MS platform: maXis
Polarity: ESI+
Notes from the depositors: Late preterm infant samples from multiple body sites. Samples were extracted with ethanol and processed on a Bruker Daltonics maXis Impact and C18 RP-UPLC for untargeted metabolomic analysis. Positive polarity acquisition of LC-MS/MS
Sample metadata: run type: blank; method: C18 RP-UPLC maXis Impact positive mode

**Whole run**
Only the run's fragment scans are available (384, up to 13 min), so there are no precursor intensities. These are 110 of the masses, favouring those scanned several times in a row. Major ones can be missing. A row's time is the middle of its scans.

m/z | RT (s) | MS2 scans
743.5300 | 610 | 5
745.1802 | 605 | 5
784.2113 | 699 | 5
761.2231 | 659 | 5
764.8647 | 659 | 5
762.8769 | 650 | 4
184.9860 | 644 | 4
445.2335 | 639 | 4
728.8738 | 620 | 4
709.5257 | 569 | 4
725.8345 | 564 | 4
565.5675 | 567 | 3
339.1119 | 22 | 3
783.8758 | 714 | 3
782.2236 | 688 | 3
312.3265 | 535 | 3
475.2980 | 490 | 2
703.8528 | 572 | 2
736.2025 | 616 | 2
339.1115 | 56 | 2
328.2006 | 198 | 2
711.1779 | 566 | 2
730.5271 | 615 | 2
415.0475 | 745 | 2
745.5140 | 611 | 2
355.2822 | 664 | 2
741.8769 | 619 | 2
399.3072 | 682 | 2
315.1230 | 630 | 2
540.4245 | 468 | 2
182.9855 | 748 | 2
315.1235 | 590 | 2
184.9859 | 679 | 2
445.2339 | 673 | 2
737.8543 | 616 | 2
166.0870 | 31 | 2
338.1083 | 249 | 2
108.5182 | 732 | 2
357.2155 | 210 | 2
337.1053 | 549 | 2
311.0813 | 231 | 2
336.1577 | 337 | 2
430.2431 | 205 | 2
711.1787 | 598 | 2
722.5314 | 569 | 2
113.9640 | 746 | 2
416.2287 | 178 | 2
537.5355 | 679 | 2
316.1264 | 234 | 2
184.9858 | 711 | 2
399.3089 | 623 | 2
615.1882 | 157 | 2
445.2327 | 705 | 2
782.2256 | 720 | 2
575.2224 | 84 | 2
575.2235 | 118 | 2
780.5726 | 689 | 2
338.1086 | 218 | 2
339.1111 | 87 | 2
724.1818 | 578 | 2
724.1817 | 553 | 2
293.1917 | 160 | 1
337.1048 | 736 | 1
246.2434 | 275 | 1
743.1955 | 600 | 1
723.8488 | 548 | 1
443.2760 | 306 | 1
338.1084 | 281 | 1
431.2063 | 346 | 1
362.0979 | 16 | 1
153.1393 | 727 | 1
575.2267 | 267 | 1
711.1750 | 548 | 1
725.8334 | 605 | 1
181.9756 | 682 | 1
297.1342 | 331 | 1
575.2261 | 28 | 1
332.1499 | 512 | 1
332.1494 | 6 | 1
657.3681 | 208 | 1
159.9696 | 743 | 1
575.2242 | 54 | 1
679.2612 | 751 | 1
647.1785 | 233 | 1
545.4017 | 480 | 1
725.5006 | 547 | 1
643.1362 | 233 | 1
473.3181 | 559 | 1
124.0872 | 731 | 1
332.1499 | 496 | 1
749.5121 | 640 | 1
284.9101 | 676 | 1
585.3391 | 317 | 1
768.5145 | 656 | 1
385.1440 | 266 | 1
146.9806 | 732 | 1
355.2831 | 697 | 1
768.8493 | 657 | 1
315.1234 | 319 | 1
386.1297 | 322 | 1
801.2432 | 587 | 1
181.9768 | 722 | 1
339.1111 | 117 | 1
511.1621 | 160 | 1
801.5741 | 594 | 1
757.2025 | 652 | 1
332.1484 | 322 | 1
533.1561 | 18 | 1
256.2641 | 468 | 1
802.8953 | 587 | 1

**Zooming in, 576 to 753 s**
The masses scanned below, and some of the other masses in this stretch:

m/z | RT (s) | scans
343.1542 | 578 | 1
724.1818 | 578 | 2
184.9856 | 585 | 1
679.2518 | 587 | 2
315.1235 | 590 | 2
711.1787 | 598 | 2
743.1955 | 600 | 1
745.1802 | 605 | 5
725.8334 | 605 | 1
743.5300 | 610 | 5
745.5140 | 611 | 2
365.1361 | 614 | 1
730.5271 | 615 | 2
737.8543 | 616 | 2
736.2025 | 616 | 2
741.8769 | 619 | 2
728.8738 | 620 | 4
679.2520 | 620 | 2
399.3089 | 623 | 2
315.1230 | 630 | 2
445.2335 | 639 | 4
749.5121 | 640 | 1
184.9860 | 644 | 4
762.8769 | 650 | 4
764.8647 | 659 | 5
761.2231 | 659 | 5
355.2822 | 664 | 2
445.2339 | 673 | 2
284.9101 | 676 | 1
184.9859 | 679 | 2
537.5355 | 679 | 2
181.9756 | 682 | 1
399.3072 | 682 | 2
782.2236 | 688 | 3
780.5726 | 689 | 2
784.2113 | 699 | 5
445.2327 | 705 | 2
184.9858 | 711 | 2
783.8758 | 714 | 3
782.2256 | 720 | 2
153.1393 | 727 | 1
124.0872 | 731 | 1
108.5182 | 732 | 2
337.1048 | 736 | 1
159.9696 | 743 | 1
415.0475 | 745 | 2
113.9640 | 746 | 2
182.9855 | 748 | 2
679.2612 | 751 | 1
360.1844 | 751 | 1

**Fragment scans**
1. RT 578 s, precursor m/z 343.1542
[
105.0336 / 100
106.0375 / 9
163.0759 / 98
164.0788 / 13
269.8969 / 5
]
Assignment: Tentatively Di(propylene glycol) dibenzoate, CC(COCC(C)OC(=O)c1ccccc1)OC(=O)c1ccccc1 (C20H22O5, [M+H]+). Estimated probability 0.61.
Assigned peaks:
- 163.0759 C10H11O2+
- 105.0336 C7H5O+
Structure candidates for C20H22O5 [M+H]+, most likely first:
- Di(propylene glycol) dibenzoate, CC(COCC(C)OC(=O)c1ccccc1)OC(=O)c1ccccc1 (0.61)
- 2-(2-benzoyloxypropoxy)propyl benzoate, CC(COC(=O)c1ccccc1)OCC(C)OC(=O)c1ccccc1 (0.11)
- 3-(3-benzoyloxypropoxy)propyl benzoate, O=C(OCCCOCCCOC(=O)c1ccccc1)c1ccccc1 (0.10)
- 2-(1-benzoyloxypropan-2-yloxy)propyl benzoate, CC(COC(=O)c1ccccc1)OC(C)COC(=O)c1ccccc1 (0.09)
- something else (0.09)

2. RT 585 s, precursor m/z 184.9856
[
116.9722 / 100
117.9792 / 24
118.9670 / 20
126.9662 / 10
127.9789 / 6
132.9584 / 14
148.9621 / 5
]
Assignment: Likely inorganic or metal-containing ion. Estimated probability 0.80.

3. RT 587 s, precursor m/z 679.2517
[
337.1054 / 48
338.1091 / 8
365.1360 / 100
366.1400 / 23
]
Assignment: Ranked ion formulas (unconfirmed): C40H39O10+, score 0.13.

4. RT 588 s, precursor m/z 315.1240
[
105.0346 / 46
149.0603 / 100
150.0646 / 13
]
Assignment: [M+H]+ of C18H18O5; probably Diethylene glycol dibenzoate, O=C(OCCOCCOC(=O)c1ccccc1)c1ccccc1 or a near isomer. Estimated probability 0.89.
Assigned peaks:
- 149.0603 C9H9O2+
- 105.0346 C7H5O+
Structure candidates for C18H18O5 [M+H]+, most likely first:
- Diethylene glycol dibenzoate, O=C(OCCOCCOC(=O)c1ccccc1)c1ccccc1 (0.42)
- something else (0.58)

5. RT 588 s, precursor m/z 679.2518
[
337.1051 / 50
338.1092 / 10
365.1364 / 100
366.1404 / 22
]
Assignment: Ranked ion formulas (unconfirmed): C40H39O10+, score 0.14.

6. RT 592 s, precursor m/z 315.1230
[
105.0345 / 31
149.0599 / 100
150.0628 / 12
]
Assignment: [M+H]+ of C18H18O5; probably Diethylene glycol dibenzoate, O=C(OCCOCCOC(=O)c1ccccc1)c1ccccc1 or a near isomer. Estimated probability 0.89.
Assigned peaks:
- 149.0599 C9H9O2+
- 105.0345 C7H5O+
Structure candidates for C18H18O5 [M+H]+, most likely first:
- Diethylene glycol dibenzoate, O=C(OCCOCCOC(=O)c1ccccc1)c1ccccc1 (0.42)
- something else (0.58)

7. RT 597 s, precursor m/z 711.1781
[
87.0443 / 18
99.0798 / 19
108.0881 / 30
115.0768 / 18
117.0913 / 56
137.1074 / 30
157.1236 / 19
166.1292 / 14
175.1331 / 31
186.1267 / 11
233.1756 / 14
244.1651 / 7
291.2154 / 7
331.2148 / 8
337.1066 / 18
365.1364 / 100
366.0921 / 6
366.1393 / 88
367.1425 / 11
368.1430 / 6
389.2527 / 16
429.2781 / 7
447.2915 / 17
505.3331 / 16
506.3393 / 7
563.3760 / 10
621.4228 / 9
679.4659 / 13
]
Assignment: By mass alone: 87.0443 C4H7O2+.

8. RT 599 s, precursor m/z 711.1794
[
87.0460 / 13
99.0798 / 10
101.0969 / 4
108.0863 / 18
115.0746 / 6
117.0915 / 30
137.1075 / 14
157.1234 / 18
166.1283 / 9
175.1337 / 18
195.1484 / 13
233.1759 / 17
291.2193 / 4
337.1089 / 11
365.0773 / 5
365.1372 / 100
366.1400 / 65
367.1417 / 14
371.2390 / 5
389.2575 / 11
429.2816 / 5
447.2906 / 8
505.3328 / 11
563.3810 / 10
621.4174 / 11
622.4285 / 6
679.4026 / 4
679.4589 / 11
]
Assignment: By mass alone: 87.0460 C4H7O2+.

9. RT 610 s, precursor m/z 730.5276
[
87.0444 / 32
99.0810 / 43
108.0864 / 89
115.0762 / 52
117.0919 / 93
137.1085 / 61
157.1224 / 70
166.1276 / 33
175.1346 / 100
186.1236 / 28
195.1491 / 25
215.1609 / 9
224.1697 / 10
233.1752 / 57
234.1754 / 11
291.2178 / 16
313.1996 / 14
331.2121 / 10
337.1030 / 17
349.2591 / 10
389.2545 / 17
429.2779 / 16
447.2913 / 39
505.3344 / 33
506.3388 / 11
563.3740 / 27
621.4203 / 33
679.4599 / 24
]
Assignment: By mass alone: 137.1085 C8H13N2+, 87.0444 C4H7O2+.

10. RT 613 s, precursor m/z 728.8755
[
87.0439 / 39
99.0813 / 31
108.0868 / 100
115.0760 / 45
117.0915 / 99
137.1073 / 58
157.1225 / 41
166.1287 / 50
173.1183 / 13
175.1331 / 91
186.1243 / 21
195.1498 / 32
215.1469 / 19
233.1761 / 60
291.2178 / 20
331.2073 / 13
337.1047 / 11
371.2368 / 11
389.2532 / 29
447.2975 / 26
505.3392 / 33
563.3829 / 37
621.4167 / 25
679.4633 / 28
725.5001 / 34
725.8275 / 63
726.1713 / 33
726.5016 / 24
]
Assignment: By mass alone: 87.0439 C4H7O2+.

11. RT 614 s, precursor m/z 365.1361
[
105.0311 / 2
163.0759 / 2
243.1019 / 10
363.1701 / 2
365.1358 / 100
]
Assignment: Best ion formula, uncertain: C20H22NaO5+. This scan alone may not settle the call. Estimated probability 0.83.
Assigned peaks:
- 365.1358 C20H22NaO5+ precursor
- 163.0759 C10H11O2+
- 105.0311 C5H6NaO+

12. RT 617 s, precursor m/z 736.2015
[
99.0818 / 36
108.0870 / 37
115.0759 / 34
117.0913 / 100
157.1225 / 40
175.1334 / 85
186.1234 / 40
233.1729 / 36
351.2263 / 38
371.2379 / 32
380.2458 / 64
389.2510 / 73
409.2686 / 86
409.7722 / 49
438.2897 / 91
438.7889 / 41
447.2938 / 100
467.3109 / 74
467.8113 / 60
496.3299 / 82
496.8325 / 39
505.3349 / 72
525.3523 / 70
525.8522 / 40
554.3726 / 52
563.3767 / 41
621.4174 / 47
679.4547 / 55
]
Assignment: No annotation.

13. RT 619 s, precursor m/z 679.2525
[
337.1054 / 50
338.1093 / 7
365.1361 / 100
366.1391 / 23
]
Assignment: Ranked ion formulas (unconfirmed): C40H39O10+, score 0.14.

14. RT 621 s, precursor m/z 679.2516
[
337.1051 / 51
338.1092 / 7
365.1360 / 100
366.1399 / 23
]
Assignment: Ranked ion formulas (unconfirmed): C40H39O10+, score 0.11.

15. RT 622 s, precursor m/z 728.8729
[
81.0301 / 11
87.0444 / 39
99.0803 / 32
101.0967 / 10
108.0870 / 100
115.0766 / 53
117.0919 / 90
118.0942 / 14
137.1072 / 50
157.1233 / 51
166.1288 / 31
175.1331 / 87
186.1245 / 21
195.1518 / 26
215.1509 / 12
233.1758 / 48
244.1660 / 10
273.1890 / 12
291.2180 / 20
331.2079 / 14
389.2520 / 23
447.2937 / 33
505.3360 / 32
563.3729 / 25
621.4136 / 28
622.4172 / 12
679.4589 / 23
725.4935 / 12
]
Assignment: By mass alone: 87.0444 C4H7O2+.

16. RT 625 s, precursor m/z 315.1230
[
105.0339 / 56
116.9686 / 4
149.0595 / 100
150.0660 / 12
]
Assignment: [M+H]+ of C18H18O5; probably Diethylene glycol dibenzoate, O=C(OCCOCCOC(=O)c1ccccc1)c1ccccc1 or a near isomer. Estimated probability 0.89.
Assigned peaks:
- 149.0595 C9H9O2+
- 105.0339 C7H5O+
Structure candidates for C18H18O5 [M+H]+, most likely first:
- Diethylene glycol dibenzoate, O=C(OCCOCCOC(=O)c1ccccc1)c1ccccc1 (0.42)
- something else (0.58)

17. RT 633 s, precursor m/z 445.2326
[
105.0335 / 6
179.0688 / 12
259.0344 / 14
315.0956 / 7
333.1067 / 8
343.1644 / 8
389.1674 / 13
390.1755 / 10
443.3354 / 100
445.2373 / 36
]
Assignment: Best ion formula, uncertain: C20H39NaO7P+.

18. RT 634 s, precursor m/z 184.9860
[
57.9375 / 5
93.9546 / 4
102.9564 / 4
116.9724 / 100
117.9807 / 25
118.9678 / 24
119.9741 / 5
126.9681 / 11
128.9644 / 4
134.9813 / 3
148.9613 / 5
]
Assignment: Likely inorganic or metal-containing ion. Estimated probability 0.80.

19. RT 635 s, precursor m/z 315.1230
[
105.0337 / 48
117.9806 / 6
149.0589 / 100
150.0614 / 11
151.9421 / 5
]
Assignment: [M+H]+ of C18H18O5; probably Diethylene glycol dibenzoate, O=C(OCCOCCOC(=O)c1ccccc1)c1ccccc1 or a near isomer. Estimated probability 0.89.
Assigned peaks:
- 149.0589 C9H9O2+
- 105.0337 C7H5O+
Structure candidates for C18H18O5 [M+H]+, most likely first:
- Diethylene glycol dibenzoate, O=C(OCCOCCOC(=O)c1ccccc1)c1ccccc1 (0.42)
- something else (0.58)

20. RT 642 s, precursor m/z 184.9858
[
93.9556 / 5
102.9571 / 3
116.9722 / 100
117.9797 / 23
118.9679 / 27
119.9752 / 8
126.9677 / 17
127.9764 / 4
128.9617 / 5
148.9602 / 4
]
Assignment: Likely inorganic or metal-containing ion. Estimated probability 0.80.

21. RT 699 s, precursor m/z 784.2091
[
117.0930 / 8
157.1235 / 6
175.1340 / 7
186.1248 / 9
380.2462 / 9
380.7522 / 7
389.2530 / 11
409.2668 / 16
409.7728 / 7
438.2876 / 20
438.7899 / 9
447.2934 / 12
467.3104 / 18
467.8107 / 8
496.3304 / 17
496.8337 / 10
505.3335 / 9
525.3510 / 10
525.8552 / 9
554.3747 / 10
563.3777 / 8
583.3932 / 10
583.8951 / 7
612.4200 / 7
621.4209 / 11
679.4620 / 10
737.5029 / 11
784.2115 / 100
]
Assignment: By mass alone: 117.0930 C6H13O2+.

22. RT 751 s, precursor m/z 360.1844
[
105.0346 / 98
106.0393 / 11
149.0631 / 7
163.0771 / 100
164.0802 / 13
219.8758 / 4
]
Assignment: Tentatively Di(propylene glycol) dibenzoate, CC(COCC(C)OC(=O)c1ccccc1)OC(=O)c1ccccc1 (C20H22O5, [M+NH4]+). Estimated probability 0.63. Class: Benzene and substituted derivatives.
Assigned peaks:
- 163.0771 C10H11O2+
- 105.0346 C7H5O+
Structure candidates for C20H22O5 [M+NH4]+, most likely first:
- Di(propylene glycol) dibenzoate, CC(COCC(C)OC(=O)c1ccccc1)OC(=O)c1ccccc1 (0.63)
- 2-(2-benzoyloxypropoxy)propyl benzoate, CC(COC(=O)c1ccccc1)OCC(C)OC(=O)c1ccccc1 (0.14)
- 2-(1-benzoyloxypropan-2-yloxy)propyl benzoate, CC(COC(=O)c1ccccc1)OC(C)COC(=O)c1ccccc1 (0.06)
- 3-(3-benzoyloxypropoxy)propyl benzoate, O=C(OCCCOCCCOC(=O)c1ccccc1)c1ccccc1 (0.04)
- something else (0.13)

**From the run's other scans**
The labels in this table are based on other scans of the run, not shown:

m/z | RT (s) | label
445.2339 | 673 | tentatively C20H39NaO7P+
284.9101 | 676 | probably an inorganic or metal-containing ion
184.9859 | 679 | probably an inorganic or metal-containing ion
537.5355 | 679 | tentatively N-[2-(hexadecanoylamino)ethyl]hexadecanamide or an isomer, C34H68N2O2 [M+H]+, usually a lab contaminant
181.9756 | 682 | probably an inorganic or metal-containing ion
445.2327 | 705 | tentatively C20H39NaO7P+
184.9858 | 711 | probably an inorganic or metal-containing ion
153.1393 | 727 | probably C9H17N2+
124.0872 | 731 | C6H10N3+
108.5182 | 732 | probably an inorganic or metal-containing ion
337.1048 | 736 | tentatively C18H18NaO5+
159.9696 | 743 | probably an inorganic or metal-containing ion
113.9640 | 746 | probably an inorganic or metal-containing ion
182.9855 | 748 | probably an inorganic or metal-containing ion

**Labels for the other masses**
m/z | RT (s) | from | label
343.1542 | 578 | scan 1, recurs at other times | tentatively Di(propylene glycol) dibenzoate, C20H22O5 [M+H]+, usually a lab contaminant (perhaps background, or a peak's tail)
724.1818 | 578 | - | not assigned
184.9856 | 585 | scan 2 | probably an inorganic or metal-containing ion
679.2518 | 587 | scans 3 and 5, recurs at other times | not assigned (perhaps background, or a peak's tail)
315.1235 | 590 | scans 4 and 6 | likely Diethylene glycol dibenzoate or an isomer, C18H18O5 [M+H]+, usually a lab contaminant
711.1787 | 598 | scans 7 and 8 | not assigned
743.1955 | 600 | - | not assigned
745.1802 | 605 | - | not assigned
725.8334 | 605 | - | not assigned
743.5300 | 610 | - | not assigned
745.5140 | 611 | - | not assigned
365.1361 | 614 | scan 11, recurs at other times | tentatively C20H22NaO5+ (perhaps background, or a peak's tail)
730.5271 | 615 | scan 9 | not assigned
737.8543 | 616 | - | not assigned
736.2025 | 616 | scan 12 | not assigned
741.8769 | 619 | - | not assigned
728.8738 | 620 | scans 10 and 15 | not assigned
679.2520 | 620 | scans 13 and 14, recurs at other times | not assigned (perhaps background, or a peak's tail)
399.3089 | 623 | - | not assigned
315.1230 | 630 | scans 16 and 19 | likely Diethylene glycol dibenzoate or an isomer, C18H18O5 [M+H]+, usually a lab contaminant
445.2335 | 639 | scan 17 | tentatively C20H39NaO7P+
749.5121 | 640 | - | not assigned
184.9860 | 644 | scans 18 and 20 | probably an inorganic or metal-containing ion
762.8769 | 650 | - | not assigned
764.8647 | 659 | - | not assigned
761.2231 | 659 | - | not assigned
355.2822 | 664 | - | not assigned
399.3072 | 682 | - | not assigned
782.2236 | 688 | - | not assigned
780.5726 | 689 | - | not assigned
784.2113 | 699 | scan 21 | not assigned
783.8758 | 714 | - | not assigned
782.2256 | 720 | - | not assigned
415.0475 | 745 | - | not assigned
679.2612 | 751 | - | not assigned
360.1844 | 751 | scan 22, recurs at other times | tentatively Di(propylene glycol) dibenzoate, C20H22O5 [M+NH4]+, usually a lab contaminant (perhaps background, or a peak's tail)